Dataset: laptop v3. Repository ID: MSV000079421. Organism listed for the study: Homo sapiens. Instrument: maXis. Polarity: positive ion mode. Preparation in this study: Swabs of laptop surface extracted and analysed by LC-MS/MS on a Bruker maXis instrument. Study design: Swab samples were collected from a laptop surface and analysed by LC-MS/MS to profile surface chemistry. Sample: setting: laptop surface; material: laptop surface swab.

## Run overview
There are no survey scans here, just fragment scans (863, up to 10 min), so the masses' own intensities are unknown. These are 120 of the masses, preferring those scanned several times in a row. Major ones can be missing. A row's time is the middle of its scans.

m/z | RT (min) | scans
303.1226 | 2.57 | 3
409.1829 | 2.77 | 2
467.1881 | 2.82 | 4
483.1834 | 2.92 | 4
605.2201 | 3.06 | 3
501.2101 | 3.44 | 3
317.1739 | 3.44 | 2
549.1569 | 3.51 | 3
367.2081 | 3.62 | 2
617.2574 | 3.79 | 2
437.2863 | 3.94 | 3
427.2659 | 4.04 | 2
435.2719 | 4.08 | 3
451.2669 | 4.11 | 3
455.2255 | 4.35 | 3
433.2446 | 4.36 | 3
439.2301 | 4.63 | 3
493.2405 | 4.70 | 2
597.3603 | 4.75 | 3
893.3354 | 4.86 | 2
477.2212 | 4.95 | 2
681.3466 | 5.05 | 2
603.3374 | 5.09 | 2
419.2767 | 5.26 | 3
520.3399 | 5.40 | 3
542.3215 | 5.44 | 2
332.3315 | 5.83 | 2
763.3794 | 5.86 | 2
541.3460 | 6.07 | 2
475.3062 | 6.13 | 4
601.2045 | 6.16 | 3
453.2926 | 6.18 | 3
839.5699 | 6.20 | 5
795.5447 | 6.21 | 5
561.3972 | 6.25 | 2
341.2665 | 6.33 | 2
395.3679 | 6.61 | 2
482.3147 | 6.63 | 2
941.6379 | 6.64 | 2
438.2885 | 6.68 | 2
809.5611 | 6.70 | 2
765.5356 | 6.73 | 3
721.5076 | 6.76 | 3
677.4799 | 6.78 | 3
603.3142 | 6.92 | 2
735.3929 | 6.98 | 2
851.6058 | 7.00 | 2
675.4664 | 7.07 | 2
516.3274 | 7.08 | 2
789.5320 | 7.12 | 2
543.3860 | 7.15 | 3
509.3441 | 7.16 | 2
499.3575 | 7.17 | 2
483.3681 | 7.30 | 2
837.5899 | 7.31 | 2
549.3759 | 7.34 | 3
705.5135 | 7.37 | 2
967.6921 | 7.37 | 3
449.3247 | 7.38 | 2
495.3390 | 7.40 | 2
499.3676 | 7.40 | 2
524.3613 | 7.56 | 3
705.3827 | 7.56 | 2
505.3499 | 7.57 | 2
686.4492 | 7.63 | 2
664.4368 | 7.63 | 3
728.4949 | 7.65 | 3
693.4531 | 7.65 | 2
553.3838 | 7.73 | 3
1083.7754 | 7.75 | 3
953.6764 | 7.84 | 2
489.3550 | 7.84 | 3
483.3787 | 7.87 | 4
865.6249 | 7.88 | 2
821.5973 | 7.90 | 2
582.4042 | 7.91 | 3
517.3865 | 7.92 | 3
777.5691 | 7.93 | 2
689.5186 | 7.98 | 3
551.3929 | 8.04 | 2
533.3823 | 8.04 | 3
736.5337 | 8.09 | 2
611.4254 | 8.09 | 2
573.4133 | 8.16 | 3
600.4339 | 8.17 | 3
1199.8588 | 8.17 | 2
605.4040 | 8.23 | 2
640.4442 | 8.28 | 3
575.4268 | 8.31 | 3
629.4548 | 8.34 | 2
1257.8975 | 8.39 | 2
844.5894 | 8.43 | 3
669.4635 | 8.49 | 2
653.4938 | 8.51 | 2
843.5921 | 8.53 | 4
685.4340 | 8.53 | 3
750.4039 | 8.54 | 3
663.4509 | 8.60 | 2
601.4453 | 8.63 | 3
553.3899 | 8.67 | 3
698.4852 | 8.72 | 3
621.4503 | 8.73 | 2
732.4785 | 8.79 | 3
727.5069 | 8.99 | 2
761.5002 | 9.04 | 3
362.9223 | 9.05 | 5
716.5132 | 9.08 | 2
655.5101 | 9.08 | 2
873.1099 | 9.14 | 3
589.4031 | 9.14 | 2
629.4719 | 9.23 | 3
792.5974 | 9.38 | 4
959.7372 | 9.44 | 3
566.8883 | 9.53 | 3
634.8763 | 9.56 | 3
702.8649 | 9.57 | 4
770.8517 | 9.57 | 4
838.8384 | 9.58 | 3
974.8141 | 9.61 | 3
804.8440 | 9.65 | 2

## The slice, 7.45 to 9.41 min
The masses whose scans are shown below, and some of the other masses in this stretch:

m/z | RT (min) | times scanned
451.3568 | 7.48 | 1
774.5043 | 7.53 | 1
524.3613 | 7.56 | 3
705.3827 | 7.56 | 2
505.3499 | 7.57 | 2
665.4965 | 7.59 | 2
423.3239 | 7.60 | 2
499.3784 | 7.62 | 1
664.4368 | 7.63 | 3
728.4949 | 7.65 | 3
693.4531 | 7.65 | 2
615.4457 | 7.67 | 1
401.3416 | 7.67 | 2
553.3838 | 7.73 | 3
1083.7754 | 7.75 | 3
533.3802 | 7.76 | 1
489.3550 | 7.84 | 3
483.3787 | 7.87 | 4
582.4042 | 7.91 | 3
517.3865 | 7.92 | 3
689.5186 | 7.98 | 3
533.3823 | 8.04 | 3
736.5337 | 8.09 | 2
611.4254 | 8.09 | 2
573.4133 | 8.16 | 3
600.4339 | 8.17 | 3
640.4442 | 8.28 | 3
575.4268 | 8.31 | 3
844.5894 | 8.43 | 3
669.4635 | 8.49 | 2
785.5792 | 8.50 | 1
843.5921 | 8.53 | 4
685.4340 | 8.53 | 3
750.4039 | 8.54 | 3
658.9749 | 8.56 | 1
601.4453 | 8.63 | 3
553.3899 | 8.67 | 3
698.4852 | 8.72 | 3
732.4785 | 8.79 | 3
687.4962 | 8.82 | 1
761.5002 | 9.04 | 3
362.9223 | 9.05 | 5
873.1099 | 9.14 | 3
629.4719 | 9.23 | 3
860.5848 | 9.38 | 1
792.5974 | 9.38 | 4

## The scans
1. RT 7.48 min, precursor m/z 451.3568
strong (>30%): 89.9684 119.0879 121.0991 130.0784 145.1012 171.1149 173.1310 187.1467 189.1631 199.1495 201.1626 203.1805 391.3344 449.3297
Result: Tentative composition C31H47O2+. A better scan would help confirm this.

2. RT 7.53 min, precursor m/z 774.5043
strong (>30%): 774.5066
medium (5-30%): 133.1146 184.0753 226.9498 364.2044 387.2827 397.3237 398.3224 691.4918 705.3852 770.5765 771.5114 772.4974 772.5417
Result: Tentative composition C44H73NO8P+. A better scan would help confirm this.

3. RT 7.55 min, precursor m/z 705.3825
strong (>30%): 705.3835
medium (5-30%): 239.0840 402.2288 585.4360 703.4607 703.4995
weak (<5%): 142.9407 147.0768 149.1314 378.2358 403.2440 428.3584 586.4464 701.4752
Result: Tentative composition C36H58NaO12+.

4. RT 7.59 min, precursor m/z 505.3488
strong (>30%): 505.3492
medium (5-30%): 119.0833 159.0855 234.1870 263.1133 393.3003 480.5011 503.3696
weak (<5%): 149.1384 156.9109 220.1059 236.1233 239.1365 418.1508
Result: Tentative composition C30H49O6+. A better scan would help confirm this.

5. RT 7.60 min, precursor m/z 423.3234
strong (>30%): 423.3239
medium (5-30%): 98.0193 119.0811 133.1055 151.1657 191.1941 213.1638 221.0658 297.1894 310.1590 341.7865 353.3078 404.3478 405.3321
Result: Tentative composition C27H44NaO2+. Another ion of the same compound would help confirm this.

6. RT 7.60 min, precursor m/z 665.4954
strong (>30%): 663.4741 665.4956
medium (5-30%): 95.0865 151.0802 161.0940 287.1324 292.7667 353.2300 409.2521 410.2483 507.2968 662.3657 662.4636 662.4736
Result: By mass alone: 95.0865 C7H11+.

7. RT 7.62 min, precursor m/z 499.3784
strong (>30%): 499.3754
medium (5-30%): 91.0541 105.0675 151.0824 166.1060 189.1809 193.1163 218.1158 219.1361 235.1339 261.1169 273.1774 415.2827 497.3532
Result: By mass alone: 91.0541 C7H7+. Commonly read as 91.0541 (benzyl or tropylium), though other structures fit.

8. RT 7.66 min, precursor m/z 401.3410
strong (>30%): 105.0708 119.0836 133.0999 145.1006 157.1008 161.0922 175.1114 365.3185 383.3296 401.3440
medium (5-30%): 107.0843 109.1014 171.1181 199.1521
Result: [M+H]+ of C27H44O2; probably 7-Oxocholesterol, CC(C)CCCC(C)C1CCC2C3C(=O)C=C4CC(O)CCC4(C)C3CCC12C or a near isomer.
Peak assignments:
- 105.0708 C8H9+
- 109.1014 C8H13+
- 145.1006 C11H13+
- 157.1008 C12H13+
- 175.1114 C12H15O+
- 365.3185 C27H41+ loss of 2 H2O
- 383.3296 C27H43O+ loss of H2O
- 401.3440 C27H45O2+ (precursor)
Structure candidates for C27H44O2 [M+H]+, most likely first:
- 7-Oxocholesterol, CC(C)CCCC(C)C1CCC2C3C(=O)C=C4CC(O)CCC4(C)C3CCC12C, p=34%
- CC1=C(C=CC2=CCCC3(C)C2CCC3C(C)CCCC(C)C)CC(O)CC1O, p=8%
- CC(C)CCCC(C)C1CCC2C3C(C=O)=C4CC(O)CCC4(C)C3CCC12C, p=7%
- CCCCCCCCC1CCC2C3C(=O)C=C4CC(O)CCC4(C)C3CCC12C, p=7%
- CC(C)CCCC(C)C1CCC2C3CC(=O)C4=CC(O)CCC4(C)C3CCC12C (in silico), p=3%
- other, p=41%

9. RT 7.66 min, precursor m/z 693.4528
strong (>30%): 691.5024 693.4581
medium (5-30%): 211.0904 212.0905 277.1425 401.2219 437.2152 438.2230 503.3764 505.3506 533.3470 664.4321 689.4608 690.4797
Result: Ion formula C37H66NaO10+; adduct and structure open. A better scan would help confirm this.

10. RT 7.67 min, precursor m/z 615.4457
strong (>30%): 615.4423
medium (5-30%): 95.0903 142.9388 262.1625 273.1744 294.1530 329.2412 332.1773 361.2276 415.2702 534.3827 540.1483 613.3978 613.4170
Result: No annotation.

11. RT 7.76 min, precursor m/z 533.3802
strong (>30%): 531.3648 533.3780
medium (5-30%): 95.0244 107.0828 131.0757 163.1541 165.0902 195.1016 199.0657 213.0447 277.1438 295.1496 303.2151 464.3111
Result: Tentative composition C30H54NaO6+. This spectrum alone may not be enough to confirm it.

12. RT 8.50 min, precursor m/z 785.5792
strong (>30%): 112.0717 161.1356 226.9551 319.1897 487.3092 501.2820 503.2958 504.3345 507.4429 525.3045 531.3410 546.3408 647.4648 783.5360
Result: Tentative composition C43H82N2O8P+.

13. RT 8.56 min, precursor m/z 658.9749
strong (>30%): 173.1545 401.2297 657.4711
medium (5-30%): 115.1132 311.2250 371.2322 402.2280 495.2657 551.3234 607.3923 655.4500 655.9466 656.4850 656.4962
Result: By mass alone: 173.1545 C10H21O2+.

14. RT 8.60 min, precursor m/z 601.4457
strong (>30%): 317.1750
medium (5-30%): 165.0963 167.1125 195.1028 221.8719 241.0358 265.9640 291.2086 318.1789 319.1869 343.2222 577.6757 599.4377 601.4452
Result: Ion formula C37H61O6+; adduct and structure open.
Peak assignments:
- 317.1750 C19H25O4+
- 601.4452 C37H61O6+ (precursor)

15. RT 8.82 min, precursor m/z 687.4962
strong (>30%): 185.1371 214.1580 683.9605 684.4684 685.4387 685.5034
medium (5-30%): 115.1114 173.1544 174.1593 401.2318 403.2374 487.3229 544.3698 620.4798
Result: By mass alone: 174.1593 C8H20N3O+, 173.1544 C10H21O2+.

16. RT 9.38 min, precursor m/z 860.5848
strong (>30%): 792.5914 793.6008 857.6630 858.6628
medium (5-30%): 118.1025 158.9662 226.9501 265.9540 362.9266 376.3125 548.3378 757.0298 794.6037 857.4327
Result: No confident match or formula.

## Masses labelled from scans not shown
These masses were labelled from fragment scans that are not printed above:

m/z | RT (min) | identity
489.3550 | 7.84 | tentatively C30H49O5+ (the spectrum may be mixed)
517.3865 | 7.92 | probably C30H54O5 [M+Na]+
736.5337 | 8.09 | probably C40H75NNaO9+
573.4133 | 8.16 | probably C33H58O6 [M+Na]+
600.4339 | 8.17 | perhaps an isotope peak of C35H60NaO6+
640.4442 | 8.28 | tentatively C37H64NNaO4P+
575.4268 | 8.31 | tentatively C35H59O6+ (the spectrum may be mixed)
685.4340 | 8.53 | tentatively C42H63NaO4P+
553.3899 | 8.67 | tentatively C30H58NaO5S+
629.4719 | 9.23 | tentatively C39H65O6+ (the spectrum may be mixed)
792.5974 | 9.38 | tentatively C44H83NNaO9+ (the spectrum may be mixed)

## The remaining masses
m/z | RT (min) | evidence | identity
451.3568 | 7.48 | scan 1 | tentatively C31H47O2+
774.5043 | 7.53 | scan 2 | tentatively C44H73NO8P+
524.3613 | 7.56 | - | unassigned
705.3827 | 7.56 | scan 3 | tentatively C36H58NaO12+
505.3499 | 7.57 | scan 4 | tentatively C30H49O6+
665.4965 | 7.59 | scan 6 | unassigned
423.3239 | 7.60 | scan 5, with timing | probably [M+Na]+ of the molecule that gives 401.3416 (likely 7-Oxocholesterol or an isomer)
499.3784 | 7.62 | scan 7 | unassigned
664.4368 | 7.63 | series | probably an ethoxylated polymer, in a series 44.026 Da apart in neutral mass
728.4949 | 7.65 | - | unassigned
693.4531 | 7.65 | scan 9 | probably C37H66NaO10+
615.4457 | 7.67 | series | probably an ethoxylated polymer, in a series 44.026 Da apart in neutral mass
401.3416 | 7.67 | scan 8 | likely 7-Oxocholesterol or an isomer, C27H44O2 [M+H]+
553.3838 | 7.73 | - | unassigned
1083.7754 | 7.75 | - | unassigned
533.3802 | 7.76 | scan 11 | tentatively C30H54NaO6+
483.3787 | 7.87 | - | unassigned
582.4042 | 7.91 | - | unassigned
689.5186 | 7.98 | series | probably an ethoxylated polymer, in a series 44.026 Da apart in neutral mass
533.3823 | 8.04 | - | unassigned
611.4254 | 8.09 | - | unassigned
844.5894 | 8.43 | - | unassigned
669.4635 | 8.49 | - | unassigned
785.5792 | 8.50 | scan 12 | tentatively C43H82N2O8P+
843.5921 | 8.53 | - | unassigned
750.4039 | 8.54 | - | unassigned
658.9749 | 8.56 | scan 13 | unassigned
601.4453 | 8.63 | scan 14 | C37H61O6+
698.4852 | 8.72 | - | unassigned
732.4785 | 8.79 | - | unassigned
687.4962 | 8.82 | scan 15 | unassigned
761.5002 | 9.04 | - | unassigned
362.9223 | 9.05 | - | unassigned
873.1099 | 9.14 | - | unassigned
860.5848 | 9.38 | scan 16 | unassigned

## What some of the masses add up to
- At 7.67 min, 2 masses probably come from one molecule, likely 7-Oxocholesterol or an isomer (C27H44O2): 401.3416 [M+H]+ and 423.3239 [M+Na]+.